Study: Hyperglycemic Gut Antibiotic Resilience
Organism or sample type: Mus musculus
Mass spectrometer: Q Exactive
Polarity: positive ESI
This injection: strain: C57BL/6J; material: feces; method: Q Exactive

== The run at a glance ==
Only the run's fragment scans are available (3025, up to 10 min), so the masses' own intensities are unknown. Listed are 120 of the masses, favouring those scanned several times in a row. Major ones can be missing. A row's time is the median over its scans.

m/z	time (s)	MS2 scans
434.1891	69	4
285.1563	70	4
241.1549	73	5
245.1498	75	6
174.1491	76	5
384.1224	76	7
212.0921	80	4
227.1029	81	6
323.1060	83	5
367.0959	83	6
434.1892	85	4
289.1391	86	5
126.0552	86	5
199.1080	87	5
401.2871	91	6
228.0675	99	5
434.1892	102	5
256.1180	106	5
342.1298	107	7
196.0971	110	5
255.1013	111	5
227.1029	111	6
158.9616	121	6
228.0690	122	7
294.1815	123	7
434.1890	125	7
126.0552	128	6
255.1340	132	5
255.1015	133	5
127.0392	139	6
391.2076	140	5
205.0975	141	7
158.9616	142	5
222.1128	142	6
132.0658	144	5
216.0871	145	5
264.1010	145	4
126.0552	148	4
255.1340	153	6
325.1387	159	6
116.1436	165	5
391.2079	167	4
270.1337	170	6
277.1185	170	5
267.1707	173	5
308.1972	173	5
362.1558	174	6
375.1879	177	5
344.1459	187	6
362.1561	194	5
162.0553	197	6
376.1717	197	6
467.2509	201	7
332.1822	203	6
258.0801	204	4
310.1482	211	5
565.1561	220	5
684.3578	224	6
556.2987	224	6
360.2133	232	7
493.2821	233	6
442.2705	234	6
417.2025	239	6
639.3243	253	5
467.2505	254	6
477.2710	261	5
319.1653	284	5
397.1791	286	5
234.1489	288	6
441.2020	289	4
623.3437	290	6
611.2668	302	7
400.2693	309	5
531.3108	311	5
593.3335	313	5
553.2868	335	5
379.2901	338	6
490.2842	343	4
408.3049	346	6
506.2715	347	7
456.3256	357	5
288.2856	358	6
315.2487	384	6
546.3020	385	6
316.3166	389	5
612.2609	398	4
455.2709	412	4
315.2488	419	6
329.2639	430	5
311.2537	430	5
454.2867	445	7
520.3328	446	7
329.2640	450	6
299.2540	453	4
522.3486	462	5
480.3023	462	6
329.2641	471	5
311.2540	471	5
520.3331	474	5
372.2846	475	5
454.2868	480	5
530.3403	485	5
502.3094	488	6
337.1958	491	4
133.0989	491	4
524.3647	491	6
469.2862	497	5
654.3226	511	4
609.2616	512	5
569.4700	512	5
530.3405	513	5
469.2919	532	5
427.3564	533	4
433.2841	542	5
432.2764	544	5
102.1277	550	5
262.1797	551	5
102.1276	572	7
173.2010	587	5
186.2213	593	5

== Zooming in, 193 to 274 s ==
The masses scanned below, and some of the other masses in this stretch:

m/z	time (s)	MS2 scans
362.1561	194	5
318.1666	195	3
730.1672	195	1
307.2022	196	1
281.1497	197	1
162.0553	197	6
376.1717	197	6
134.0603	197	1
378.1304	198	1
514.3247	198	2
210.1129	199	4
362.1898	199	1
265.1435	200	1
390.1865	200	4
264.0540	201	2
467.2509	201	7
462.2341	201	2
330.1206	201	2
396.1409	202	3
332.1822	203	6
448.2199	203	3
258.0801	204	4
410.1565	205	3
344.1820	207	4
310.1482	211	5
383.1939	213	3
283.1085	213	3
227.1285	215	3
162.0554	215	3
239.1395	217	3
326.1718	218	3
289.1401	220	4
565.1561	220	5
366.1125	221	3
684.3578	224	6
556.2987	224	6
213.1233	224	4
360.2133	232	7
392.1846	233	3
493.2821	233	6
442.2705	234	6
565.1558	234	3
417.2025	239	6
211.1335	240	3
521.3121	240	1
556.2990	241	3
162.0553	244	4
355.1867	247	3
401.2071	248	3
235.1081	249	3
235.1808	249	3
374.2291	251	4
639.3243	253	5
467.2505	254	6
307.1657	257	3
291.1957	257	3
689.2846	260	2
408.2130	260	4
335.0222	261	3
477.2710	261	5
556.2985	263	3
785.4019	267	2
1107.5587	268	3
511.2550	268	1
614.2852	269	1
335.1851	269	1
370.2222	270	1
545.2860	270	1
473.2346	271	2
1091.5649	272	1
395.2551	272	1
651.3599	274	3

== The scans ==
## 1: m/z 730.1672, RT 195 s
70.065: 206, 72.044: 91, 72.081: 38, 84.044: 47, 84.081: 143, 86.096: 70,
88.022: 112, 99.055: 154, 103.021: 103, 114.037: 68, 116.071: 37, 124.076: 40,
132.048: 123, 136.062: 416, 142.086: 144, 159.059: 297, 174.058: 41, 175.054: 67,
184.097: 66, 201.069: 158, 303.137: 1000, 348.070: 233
[M+H]+ of C23H37N7O14P2S, probably 3'-dephospho-acetyl-coenzyme A, CC(=O)SCCNC(=O)CCNC(=O)C(O)C(C)(C)COP(=O)(O)OP(=O)(O)OCC1OC(n2cnc3c(N)ncnc32)C(O)C1O. Likely class: Fatty Acyls.
Annotated peaks: m/z 70.065 C4H8N+; m/z 72.044 C3H6NO+; m/z 84.044 C4H6NO+; m/z 84.081 C5H10N+; m/z 86.096 C5H12N+; m/z 88.022 C3H6NS+; m/z 99.055 C4H7N2O+; m/z 103.021 C4H7OS+ (piece *CCSC(C)=O); m/z 114.037 C5H8NS+; m/z 132.048 C5H10NOS+; m/z 136.062 C5H6N5+ protonated adenine; m/z 142.086 C7H12NO2+; m/z 159.059 C6H11N2OS+
Possible structures for C23H37N7O14P2S [M+H]+ (probability): 3'-dephospho-acetyl-coenzyme A, CC(=O)SCCNC(=O)CCNC(=O)C(O)C(C)(C)COP(=O)(O)OP(=O)(O)OCC1OC(n2cnc3c(N)ncnc32)C(O)C1O, p=73%; not listed, p=27%

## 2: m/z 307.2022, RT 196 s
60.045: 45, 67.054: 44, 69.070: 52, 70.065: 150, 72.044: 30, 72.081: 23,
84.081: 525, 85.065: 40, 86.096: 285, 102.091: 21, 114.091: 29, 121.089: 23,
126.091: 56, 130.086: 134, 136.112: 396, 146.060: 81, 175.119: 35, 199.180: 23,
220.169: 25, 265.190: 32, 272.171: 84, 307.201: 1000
Best ion formula, uncertain: C17H27N2O3+. This spectrum alone may not be enough to confirm it.
Annotated peaks: m/z 60.045 C2H6NO+; m/z 67.054 C5H7+; m/z 69.070 C5H9+; m/z 70.065 C4H8N+; m/z 72.044 C3H6NO+; m/z 72.081 C4H10N+; m/z 84.081 C5H10N+; m/z 85.065 C5H9O+; m/z 86.096 C5H12N+; m/z 114.091 C6H12NO+ (loss of C11H15NO2); m/z 126.091 C7H12NO+ (loss of C10H15NO2); m/z 130.086 C6H12NO2+ (loss of C11H15NO); m/z 136.112 C9H14N+ (loss of C8H13NO3); m/z 146.060 C9H8NO+ (loss of C8H19NO2); m/z 199.180 C11H23N2O+ (loss of C6H4O2); m/z 220.169 C14H22NO+ (loss of C3H5NO2); m/z 265.190 C15H25N2O2+ (loss of C2H2O); m/z 307.201 C17H27N2O3+ (precursor)

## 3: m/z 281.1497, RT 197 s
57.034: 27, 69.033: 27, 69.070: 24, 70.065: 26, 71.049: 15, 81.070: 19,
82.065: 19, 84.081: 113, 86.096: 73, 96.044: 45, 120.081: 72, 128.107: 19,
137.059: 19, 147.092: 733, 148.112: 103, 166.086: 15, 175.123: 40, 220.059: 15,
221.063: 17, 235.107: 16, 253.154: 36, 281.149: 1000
Best ion formula, uncertain: C14H21N2O4+.
Annotated peaks: m/z 84.081 C5H10N+ (loss of C9H11NO4); m/z 86.096 C5H12N+ (loss of C9H9NO4); m/z 96.044 C5H6NO+ (loss of C9H15NO3); m/z 120.081 C8H10N+ (loss of C6H11NO4); m/z 147.092 C9H11N2+ (loss of C5H10O4); m/z 148.112 C10H14N+ (loss of C4H7NO4); m/z 175.123 C11H15N2+ (loss of C3H6O4); m/z 253.154 C13H21N2O3+ (loss of CO); m/z 281.149 C14H21N2O4+ (precursor)
Possible structures for C14H20N2O4 [M+H]+ (probability): Cc1cc2ncn(CC(O)C(O)C(O)CO)c2cc1C (in silico), p=13%; not listed, p=87%

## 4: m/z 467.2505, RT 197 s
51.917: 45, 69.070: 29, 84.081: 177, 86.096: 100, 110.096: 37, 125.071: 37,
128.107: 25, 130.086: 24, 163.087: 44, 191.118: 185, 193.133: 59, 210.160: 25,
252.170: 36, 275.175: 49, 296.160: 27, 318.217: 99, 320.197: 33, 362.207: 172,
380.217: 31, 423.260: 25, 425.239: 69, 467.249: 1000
Best ion formula, uncertain: C22H35N4O7+. Likely class: Carboxylic acids and derivatives.
Annotated peaks: m/z 69.070 C5H9+; m/z 84.081 C5H10N+; m/z 86.096 C5H12N+; m/z 110.096 C7H12N+; m/z 125.071 C6H9N2O+; m/z 128.107 C7H14NO+; m/z 130.086 C6H12NO2+; m/z 163.087 C9H11N2O+; m/z 191.118 C11H15N2O+; m/z 193.133 C11H17N2O+; m/z 210.160 C11H20N3O+; m/z 252.170 C13H22N3O2+; m/z 275.175 C16H23N2O2+ (loss of C6H12N2O5); m/z 296.160 C14H22N3O4+ (loss of C8H13NO3); m/z 318.217 C18H28N3O2+ (loss of C4H7NO5); m/z 320.197 C17H26N3O3+ (loss of C5H9NO4); m/z 362.207 C19H28N3O4+ (loss of C3H7NO3); m/z 380.217 C19H30N3O5+ (loss of C3H5NO2); m/z 423.260 C21H35N4O5+ (loss of CO2); m/z 425.239 C20H33N4O6+ (loss of C2H2O); m/z 467.249 C22H35N4O7+ (precursor)
Possible structures for C22H34N4O7 [M+H]+ (probability): CC(=O)NC(CCCCN=c1ccn(CCCCC(NC(C)=O)C(=O)O)c(C)c1O)C(=O)O, p=11%; not listed, p=89%

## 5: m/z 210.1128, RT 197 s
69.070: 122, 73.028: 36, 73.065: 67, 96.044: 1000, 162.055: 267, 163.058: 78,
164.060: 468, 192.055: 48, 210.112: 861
Best ion formula, uncertain: C11H16NO3+.
Annotated peaks: m/z 69.070 C5H9+ (loss of C6H7NO3); m/z 73.065 C4H9O+ (loss of C7H7NO2); m/z 96.044 C5H6NO+ (loss of C6H10O2); m/z 162.055 C9H8NO2+; m/z 210.112 C11H16NO3+ (precursor)
Possible structures for C11H15NO3 [M+H]+ (probability): 2-(3-hydroxypyridin-1-ium-1-yl)-4-methylpentanoate, CC(C)CC(C(=O)[O-])[n+]1cccc(O)c1, p=14%; not listed, p=86%

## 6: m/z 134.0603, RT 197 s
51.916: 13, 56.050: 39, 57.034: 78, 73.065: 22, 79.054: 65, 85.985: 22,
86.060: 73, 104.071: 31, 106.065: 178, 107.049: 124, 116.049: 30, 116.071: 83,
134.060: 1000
Likely formula C8H7NO ([M+H]+, ion C8H8NO+). Likely class: Indoles and derivatives.
Annotated peaks: m/z 57.034 C3H5O+ (loss of C5H3N); m/z 79.054 C6H7+ (loss of C2HNO); m/z 106.065 C7H8N+ (loss of CO); m/z 107.049 C7H7O+ (loss of HCN); m/z 116.049 C8H6N+ (loss of H2O); m/z 134.060 C8H8NO+ (precursor)
Possible structures for C8H7NO [M+H]+ (probability): 5-hydroxyindole, Oc1ccc2[nH]ccc2c1, p=3%; 4-Hydroxyindole, Oc1cccc2[nH]ccc12, p=3%; 6-Hydroxyindole, Oc1ccc2cc[nH]c2c1, p=3%; 2-Oxindole, O=C1Cc2ccccc2N1, p=3%; Mandelonitrile, N#CC(O)c1ccccc1, p=3%; not listed, p=85%

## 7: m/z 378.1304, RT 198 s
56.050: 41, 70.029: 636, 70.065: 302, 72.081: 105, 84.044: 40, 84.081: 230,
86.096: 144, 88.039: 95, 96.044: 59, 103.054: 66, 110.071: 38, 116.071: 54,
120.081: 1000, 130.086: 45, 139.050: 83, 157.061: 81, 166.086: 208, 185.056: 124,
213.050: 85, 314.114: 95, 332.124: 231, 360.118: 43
[M+H-H2O]+ of C17H21N3O8; a weak lead is Asp-Asp-Phe, NC(CC(=O)O)C(=O)NC(CC(=O)O)C(=O)NC(Cc1ccccc1)C(=O)O or something close to it.
Annotated peaks: m/z 56.050 C3H6N+; m/z 70.029 C3H4NO+; m/z 70.065 C4H8N+; m/z 72.081 C4H10N+; m/z 84.044 C4H6NO+; m/z 84.081 C5H10N+; m/z 86.096 C5H12N+; m/z 88.039 C3H6NO2+; m/z 96.044 C5H6NO+; m/z 103.054 C8H7+; m/z 116.071 C5H10NO2+; m/z 120.081 C8H10N+; m/z 130.086 C6H12NO2+; m/z 139.050 C6H7N2O2+; m/z 157.061 C6H9N2O3+; m/z 166.086 C9H12NO2+; m/z 185.056 C7H9N2O4+ (loss of C10H11NO3); m/z 213.050 C8H9N2O5+ (loss of C9H11NO2); m/z 314.114 C16H16N3O4+ (loss of CH2O2 + H2O); m/z 332.124 C16H18N3O5+ (loss of CH2O2); m/z 360.118 C17H18N3O6+ (loss of H2O)
Possible structures for C17H21N3O8 [M+H-H2O]+ (probability): Asp-Asp-Phe, NC(CC(=O)O)C(=O)NC(CC(=O)O)C(=O)NC(Cc1ccccc1)C(=O)O, p=33%; not listed, p=67%

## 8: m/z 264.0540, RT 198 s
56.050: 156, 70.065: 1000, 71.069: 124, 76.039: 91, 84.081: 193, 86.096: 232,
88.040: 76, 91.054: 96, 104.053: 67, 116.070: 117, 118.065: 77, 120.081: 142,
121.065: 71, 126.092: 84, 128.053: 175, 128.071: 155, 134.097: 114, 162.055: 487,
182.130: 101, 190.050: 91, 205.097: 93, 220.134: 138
Tentative formulas, best first: C9H14NO6S+, score 0.68; C12H11ClN3O2+, score 0.20. If right, neutral C9H13NO6S, [M+H]+. Assuming C9H14NO6S+: peaks explained: 162.055 C9H8NO2+, 134.097 C9H12N+, 128.071 C6H10NO2+, 128.053 C6H10NS+, 126.092 C7H12NO+, 121.065 C8H9O+, 120.081 C8H10N+, 118.065 C8H8N+, 116.070 C5H10NO2+, 104.053 C4H10NS+, 91.054 C7H7+, 88.040 C3H6NO2+, 86.096 C5H12N+, 84.081 C5H10N+, 76.039 C2H6NO2+, 70.065 C4H8N+, 56.050 C3H6N+.

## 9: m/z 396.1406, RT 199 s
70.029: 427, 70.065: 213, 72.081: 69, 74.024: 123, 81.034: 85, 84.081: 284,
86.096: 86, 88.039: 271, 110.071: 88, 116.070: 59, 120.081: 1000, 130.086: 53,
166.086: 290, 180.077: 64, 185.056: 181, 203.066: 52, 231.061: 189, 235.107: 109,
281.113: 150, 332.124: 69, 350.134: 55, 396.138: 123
Comes out with scan 7, and the two masses fit one molecule, C17H21N3O8, as [M+H-H2O]+ there and [M+H]+ here. The ion is then C17H22N3O8+.
Annotated peaks: m/z 70.029 C3H4NO+; m/z 70.065 C4H8N+; m/z 72.081 C4H10N+; m/z 74.024 C2H4NO2+; m/z 81.034 C5H5O+; m/z 84.081 C5H10N+; m/z 86.096 C5H12N+; m/z 88.039 C3H6NO2+; m/z 110.071 C5H8N3+; m/z 116.070 C5H10NO2+; m/z 120.081 C8H10N+; m/z 130.086 C6H12NO2+; m/z 166.086 C9H12NO2+; m/z 180.077 C8H10N3O2+; m/z 185.056 C7H9N2O4+; m/z 203.066 C7H11N2O5+ (loss of C10H11NO3); m/z 231.061 C8H11N2O6+ (loss of C9H11NO2); m/z 235.107 C12H15N2O3+ (loss of C5H7NO5); m/z 281.113 C13H17N2O5+ (loss of C4H5NO3); m/z 332.124 C16H18N3O5+ (loss of CH2O2 + H2O); m/z 350.134 C16H20N3O6+ (loss of CH2O2); m/z 396.138 C17H22N3O8+ (precursor)
Possible structures for C17H21N3O8 [M+H]+ (probability): NC(CC(=O)NC(CC(=O)O)C(=O)NC(Cc1ccccc1)C(=O)O)C(=O)O, p=20%; Asp-Asp-Phe, NC(CC(=O)O)C(=O)NC(CC(=O)O)C(=O)NC(Cc1ccccc1)C(=O)O, p=16%; not listed, p=64%

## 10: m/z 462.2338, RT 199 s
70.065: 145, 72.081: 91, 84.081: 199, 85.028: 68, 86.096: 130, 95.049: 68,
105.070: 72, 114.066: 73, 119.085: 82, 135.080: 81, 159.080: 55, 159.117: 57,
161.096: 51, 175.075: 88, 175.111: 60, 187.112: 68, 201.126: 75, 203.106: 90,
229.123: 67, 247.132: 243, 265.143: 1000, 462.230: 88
[M+NH4]+ of C21H32O10; a weak lead is dihydrophaseic acid 4-O-glucoside, CC(C=CC1(O)C2(C)COC1(C)CC(OC1OC(CO)C(O)C(O)C1O)C2)=CC(=O)O or something close to it. Likely class: Prenol lipids.
Annotated peaks: m/z 85.028 C4H5O2+; m/z 95.049 C6H7O+; m/z 105.070 C8H9+; m/z 119.085 C9H11+; m/z 135.080 C9H11O+; m/z 159.080 C11H11O+; m/z 159.117 C12H15+; m/z 161.096 C11H13O+; m/z 175.075 C11H11O2+; m/z 175.111 C12H15O+; m/z 187.112 C13H15O+; m/z 201.126 C14H17O+; m/z 203.106 C13H15O2+; m/z 229.123 C15H17O2+; m/z 247.132 C15H19O3+; m/z 265.143 C15H21O4+ (loss of C6H15NO6); m/z 462.230 C21H36NO10+ (precursor)

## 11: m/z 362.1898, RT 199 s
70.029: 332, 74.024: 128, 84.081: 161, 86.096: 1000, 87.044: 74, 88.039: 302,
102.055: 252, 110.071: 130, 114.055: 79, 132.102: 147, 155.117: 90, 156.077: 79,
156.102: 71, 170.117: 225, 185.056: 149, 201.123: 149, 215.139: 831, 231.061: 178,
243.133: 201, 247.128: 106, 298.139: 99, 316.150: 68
Likely formula C15H27N3O7 ([M+H]+, ion C15H28N3O7+).
Annotated peaks: m/z 70.029 C3H4NO+; m/z 74.024 C2H4NO2+; m/z 84.081 C5H10N+; m/z 86.096 C5H12N+; m/z 87.044 C4H7O2+; m/z 88.039 C3H6NO2+; m/z 102.055 C4H8NO2+; m/z 110.071 C5H8N3+; m/z 114.055 C5H8NO2+; m/z 132.102 C6H14NO2+; m/z 155.117 C8H15N2O+; m/z 156.077 C6H10N3O2+; m/z 156.102 C8H14NO2+; m/z 170.117 C9H16NO2+ (loss of C6H12N2O5); m/z 185.056 C7H9N2O4+ (loss of C8H19NO3); m/z 201.123 C9H17N2O3+ (loss of C6H11NO4); m/z 215.139 C10H19N2O3+ (loss of C5H9NO4); m/z 231.061 C8H11N2O6+ (loss of C7H17NO); m/z 243.133 C11H19N2O4+ (loss of C4H9NO3); m/z 247.128 C10H19N2O5+ (loss of C5H9NO2); m/z 298.139 C13H20N3O5+; m/z 316.150 C13H22N3O6+ (loss of C2H6O)

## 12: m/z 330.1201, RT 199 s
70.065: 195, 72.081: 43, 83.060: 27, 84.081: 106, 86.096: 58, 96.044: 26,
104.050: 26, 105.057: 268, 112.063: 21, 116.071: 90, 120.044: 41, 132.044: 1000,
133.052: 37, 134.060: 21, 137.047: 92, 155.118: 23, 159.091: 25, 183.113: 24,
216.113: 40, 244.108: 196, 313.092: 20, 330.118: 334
Likely formula C15H15N5O4 ([M+H]+, ion C15H16N5O4+).
Annotated peaks: m/z 70.065 C4H8N+; m/z 72.081 C4H10N+; m/z 84.081 C5H10N+; m/z 105.057 C7H7N+•; m/z 116.071 C5H10NO2+; m/z 120.044 C7H6NO+; m/z 132.044 C8H6NO+ (loss of C7H10N4O3); m/z 216.113 C12H14N3O+ (loss of C3H2N2O3); m/z 244.108 C13H14N3O2+ (loss of C2H2N2O2); m/z 330.118 C15H16N5O4+ (precursor)

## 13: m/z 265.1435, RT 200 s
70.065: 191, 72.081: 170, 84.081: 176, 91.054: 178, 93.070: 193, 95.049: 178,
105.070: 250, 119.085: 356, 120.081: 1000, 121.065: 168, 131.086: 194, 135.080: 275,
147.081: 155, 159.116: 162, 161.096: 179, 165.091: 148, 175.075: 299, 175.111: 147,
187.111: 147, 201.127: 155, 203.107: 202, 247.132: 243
Precursor loses H2O to 247.132, CH2O2 + H2O to 201.127, C6H10O4 to 119.085. By mass alone: 159.116 C12H15+, 131.086 C10H11+, 120.081 C8H10N+, 119.085 C9H11+, 105.070 C8H9+, 93.070 C7H9+, 91.054 C7H7+, 84.081 C5H10N+, 72.081 C4H10N+, 70.065 C4H8N+. Commonly read as 120.081 (phenylalanine immonium), 91.054 (benzyl or tropylium), 84.081 (lysine or pipecolate immonium), though other structures fit.

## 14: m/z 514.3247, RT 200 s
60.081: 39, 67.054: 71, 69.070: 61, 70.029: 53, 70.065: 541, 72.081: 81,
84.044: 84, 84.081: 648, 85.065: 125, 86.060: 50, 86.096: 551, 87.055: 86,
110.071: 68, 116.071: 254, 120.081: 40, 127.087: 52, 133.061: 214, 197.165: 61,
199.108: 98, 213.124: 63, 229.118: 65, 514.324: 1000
By mass alone: 127.087 C6H11N2O+, 120.081 C8H10N+, 116.071 C5H10NO2+, 87.055 C3H7N2O+, 86.096 C5H12N+, 86.060 C4H8NO+, 84.081 C5H10N+, 84.044 C4H6NO+, 72.081 C4H10N+, 70.065 C4H8N+, 70.029 C3H4NO+, 69.070 C5H9+, 67.054 C5H7+, 60.081 C3H10N+. Commonly read as 86.096 (leucine or isoleucine immonium), 84.081 (lysine or pipecolate immonium), 70.065 (proline immonium), though other structures fit.

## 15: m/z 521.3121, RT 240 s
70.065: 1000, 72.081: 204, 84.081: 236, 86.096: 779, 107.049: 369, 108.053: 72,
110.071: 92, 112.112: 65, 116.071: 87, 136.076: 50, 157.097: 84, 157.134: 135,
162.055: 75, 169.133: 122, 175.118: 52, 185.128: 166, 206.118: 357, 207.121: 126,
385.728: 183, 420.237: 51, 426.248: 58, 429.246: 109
By mass alone: 116.071 C5H10NO2+, 112.112 C7H14N+, 110.071 C5H8N3+, 86.096 C5H12N+, 84.081 C5H10N+, 72.081 C4H10N+, 70.065 C4H8N+. Commonly read as 86.096 (leucine or isoleucine immonium), 84.081 (lysine or pipecolate immonium), 70.065 (proline immonium), though other structures fit.

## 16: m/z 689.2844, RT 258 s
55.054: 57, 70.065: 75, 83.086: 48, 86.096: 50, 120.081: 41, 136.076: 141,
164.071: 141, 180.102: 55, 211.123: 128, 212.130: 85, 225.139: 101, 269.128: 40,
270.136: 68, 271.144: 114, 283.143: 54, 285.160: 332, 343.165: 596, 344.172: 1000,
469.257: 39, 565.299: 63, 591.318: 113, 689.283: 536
Best ion formula, uncertain: C34H42N4NaO10+. Another ion of the same compound would help confirm this.
Annotated peaks: m/z 55.054 C4H7+; m/z 70.065 C4H8N+; m/z 83.086 C6H11+; m/z 86.096 C5H12N+; m/z 120.081 C8H10N+; m/z 136.076 C8H10NO+; m/z 164.071 C9H10NO2+; m/z 180.102 C10H14NO2+; m/z 211.123 C14H15N2+; m/z 225.139 C15H17N2+; m/z 269.128 C16H17N2O2+; m/z 689.283 C34H42N4NaO10+ (precursor)

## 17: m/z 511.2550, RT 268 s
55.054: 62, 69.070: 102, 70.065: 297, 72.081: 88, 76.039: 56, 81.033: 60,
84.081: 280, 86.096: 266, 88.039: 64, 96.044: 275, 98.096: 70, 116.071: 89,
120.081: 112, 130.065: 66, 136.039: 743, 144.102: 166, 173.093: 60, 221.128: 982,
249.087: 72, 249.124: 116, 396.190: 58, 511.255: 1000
By mass alone: 130.065 C9H8N+, 120.081 C8H10N+, 116.071 C5H10NO2+, 98.096 C6H12N+, 88.039 C3H6NO2+, 86.096 C5H12N+, 84.081 C5H10N+, 76.039 C2H6NO2+, 72.081 C4H10N+, 70.065 C4H8N+, 69.070 C5H9+, 55.054 C4H7+. Commonly read as 86.096 (leucine or isoleucine immonium), 84.081 (lysine or pipecolate immonium), 70.065 (proline immonium), though other structures fit.

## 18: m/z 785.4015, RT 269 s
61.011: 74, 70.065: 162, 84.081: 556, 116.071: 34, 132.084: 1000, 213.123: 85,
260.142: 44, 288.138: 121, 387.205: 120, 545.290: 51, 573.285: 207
Likely formula C38H56N8O8S ([M+H]+, ion C38H57N8O8S+).
Annotated peaks: m/z 61.011 C2H5S+; m/z 70.065 C4H8N+; m/z 84.081 C5H10N+; m/z 132.084 C6H14NS+
Possible structures for C38H56N8O8S [M+H]+ (probability): CSCCC(C(=O)NC(CCC(N)=O)C(=O)NC(C(=O)NC(Cc1c[nH]c2ccccc12)C(=O)N1CCCC1C(=O)N1CCCC1C(=O)O)C(C)C)N(C)C (in silico), p=10%; not listed, p=90%

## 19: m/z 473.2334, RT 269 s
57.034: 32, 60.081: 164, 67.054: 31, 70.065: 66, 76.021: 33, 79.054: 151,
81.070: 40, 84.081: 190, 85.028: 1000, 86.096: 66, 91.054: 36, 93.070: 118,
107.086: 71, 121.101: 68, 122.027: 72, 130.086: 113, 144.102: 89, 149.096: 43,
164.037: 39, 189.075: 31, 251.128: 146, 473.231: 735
Best ion formula, uncertain: C22H37N2O7S+. A better scan would help confirm this.
Annotated peaks: m/z 60.081 C3H10N+; m/z 70.065 C4H8N+; m/z 79.054 C6H7+; m/z 84.081 C5H10N+; m/z 85.028 C4H5O2+; m/z 86.096 C5H12N+; m/z 93.070 C7H9+; m/z 107.086 C8H11+; m/z 121.101 C9H13+; m/z 122.027 C3H8NO2S+; m/z 130.086 C6H12NO2+; m/z 144.102 C7H14NO2+; m/z 149.096 C10H13O+; m/z 251.128 C14H19O4+; m/z 473.231 C22H37N2O7S+ (precursor)

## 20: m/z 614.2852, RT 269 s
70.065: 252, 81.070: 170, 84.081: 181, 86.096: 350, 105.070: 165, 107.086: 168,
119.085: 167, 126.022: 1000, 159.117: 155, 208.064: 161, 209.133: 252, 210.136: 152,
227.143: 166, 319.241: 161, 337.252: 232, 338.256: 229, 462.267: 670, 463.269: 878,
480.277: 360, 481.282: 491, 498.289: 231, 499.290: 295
[M+NH4]+ of C26H45NO10S2; a weak lead is 3-Sulfocholyltaurine, CC(CCC(=O)NCCS(=O)(=O)O)C1CCC2C3C(O)CC4CC(OS(=O)(=O)O)CCC4(C)C3CC(O)C12C or something close to it. Likely class: Steroids and steroid derivatives. What was isolated is the M+1 isotope of that ion.

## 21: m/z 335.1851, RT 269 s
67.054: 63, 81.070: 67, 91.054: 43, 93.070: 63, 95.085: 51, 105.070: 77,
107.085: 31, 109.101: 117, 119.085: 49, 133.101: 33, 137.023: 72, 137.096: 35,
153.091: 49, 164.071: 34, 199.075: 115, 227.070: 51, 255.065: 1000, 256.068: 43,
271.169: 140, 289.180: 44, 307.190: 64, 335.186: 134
Best ion formula, uncertain: C19H27O5+. Much of the strong signal is not assigned to this ion.

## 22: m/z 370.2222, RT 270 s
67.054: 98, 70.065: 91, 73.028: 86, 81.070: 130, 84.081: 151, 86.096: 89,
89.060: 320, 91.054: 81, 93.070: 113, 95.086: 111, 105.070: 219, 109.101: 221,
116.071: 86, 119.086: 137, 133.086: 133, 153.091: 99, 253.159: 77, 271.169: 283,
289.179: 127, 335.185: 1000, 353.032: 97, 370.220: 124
Best ion formula, uncertain: C19H32NO6+.
Annotated peaks: m/z 67.054 C5H7+; m/z 73.028 C3H5O2+; m/z 81.070 C6H9+; m/z 89.060 C4H9O2+; m/z 91.054 C7H7+; m/z 93.070 C7H9+; m/z 95.086 C7H11+; m/z 105.070 C8H9+; m/z 109.101 C8H13+; m/z 119.086 C9H11+; m/z 133.086 C6H13O3+; m/z 153.091 C9H13O2+; m/z 253.159 C18H21O+; m/z 271.169 C18H23O2+; m/z 289.179 C18H25O3+; m/z 335.185 C19H27O5+ (loss of H2O + NH3); m/z 370.220 C19H32NO6+ (precursor)

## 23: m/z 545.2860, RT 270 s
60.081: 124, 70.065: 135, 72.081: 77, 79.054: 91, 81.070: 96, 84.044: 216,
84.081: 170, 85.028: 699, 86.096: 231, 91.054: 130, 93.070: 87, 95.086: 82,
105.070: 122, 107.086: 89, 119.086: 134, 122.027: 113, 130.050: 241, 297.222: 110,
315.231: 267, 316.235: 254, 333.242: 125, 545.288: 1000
By mass alone: 130.050 C5H8NO3+, 119.086 C9H11+, 107.086 C8H11+, 105.070 C8H9+, 95.086 C7H11+, 93.070 C7H9+, 91.054 C7H7+, 86.096 C5H12N+, 85.028 C4H5O2+, 84.081 C5H10N+, 84.044 C4H6NO+, 81.070 C6H9+, 79.054 C6H7+, 72.081 C4H10N+, 70.065 C4H8N+, 60.081 C3H10N+. Commonly read as 91.054 (benzyl or tropylium), 86.096 (leucine or isoleucine immonium), 85.028 (the acylcarnitine marker), though other structures fit. Tentative formulas, best first: C29H41N2O8+, score 0.10.

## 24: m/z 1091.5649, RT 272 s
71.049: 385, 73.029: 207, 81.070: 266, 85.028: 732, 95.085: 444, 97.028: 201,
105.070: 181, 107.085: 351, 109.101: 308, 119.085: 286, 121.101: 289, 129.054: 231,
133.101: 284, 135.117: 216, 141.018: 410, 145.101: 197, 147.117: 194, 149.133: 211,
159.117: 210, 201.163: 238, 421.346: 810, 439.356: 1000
By mass alone: 159.117 C12H15+, 149.133 C11H17+, 147.117 C11H15+, 145.101 C11H13+, 135.117 C10H15+, 133.101 C10H13+, 121.101 C9H13+, 119.085 C9H11+, 109.101 C8H13+, 107.085 C8H11+, 105.070 C8H9+, 95.085 C7H11+, 85.028 C4H5O2+, 81.070 C6H9+, 73.029 C3H5O2+.

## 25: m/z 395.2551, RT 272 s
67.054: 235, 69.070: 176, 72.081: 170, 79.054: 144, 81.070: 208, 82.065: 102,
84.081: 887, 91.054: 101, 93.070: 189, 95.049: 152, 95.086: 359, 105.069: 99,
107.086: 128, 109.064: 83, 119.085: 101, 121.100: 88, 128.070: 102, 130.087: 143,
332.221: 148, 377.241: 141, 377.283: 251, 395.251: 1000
Tentative formulas, best first: C21H35N2O5+, score 0.88. If right, neutral C21H34N2O5, [M+H]+. Assuming C21H35N2O5+: peaks explained: 377.241 C21H33N2O4+, 332.221 C20H30NO3+, 130.087 C6H12NO2+, 128.070 C6H10NO2+, 121.100 C9H13+, 119.085 C9H11+, 109.064 C7H9O+, 107.086 C8H11+, 105.069 C8H9+, 95.086 C7H11+, 95.049 C6H7O+, 93.070 C7H9+, 91.054 C7H7+, 84.081 C5H10N+, 82.065 C5H8N+, 81.070 C6H9+, 79.054 C6H7+, 72.081 C4H10N+, 69.070 C5H9+, 67.054 C5H7+.

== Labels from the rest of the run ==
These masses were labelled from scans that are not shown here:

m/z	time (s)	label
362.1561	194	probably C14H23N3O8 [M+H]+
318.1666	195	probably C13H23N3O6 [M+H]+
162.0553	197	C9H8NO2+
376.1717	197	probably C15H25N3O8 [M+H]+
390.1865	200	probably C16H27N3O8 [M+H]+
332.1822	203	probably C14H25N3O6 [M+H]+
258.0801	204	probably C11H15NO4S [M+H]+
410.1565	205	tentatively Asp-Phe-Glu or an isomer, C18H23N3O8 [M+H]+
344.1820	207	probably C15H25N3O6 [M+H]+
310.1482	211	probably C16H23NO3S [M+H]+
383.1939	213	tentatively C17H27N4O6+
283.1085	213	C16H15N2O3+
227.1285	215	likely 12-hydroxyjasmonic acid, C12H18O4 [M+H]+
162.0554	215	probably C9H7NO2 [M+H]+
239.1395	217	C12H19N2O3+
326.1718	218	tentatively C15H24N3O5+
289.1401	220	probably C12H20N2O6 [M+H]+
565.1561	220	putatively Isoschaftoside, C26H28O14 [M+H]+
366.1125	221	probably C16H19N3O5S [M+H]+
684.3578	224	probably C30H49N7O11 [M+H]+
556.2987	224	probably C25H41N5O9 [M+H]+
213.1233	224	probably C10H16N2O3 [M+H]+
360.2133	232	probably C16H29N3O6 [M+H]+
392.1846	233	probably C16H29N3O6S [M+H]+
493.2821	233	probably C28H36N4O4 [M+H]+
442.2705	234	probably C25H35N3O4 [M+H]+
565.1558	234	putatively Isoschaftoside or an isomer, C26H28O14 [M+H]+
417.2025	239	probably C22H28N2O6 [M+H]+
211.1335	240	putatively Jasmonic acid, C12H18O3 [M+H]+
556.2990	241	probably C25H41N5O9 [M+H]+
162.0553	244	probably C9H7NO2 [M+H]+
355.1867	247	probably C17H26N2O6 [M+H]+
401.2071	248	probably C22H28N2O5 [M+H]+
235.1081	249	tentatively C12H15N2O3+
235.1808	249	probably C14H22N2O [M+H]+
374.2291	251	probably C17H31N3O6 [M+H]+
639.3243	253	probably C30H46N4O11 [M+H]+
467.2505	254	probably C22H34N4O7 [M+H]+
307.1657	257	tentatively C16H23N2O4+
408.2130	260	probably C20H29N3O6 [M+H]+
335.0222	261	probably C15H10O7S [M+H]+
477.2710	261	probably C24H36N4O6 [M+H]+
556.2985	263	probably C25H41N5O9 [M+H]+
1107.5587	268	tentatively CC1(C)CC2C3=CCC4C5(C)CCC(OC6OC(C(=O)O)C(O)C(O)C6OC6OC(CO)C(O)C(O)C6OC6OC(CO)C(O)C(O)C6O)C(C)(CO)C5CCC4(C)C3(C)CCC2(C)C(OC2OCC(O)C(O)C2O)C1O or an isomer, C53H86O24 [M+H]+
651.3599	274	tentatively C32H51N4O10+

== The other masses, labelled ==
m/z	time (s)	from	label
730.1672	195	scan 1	likely 3'-dephospho-acetyl-coenzyme A, C23H37N7O14P2S [M+H]+
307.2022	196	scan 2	tentatively C17H27N2O3+
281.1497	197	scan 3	tentatively C14H21N2O4+
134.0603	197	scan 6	probably C8H7NO [M+H]+
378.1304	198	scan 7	tentatively Asp-Asp-Phe or an isomer, C17H21N3O8 [M+H-H2O]+
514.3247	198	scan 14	not assigned
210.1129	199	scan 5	tentatively C11H16NO3+
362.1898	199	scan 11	probably C15H27N3O7 [M+H]+
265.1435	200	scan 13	not assigned
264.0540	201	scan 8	not assigned
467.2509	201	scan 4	tentatively C22H35N4O7+
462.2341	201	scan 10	tentatively dihydrophaseic acid 4-O-glucoside or an isomer, C21H32O10 [M+NH4]+
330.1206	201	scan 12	probably C15H15N5O4 [M+H]+
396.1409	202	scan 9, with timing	probably [M+H]+ of the molecule that gives 378.1304 (tentatively Asp-Asp-Phe or an isomer)
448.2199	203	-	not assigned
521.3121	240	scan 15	not assigned
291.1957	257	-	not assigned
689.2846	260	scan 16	tentatively C34H42N4NaO10+
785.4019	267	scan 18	probably C38H56N8O8S [M+H]+
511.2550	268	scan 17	not assigned
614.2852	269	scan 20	perhaps an isotope peak of C26H49N2O10S2+
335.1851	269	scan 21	tentatively C19H27O5+ (the spectrum may be mixed)
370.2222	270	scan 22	tentatively C19H32NO6+
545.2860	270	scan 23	not assigned
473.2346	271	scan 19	tentatively C22H37N2O7S+
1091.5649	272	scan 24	not assigned
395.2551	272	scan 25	not assigned

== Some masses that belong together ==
- At 198 s, 2 masses probably come from one molecule, tentatively Asp-Asp-Phe or an isomer (C17H21N3O8): 378.1304 [M+H-H2O]+ and 396.1409 [M+H]+.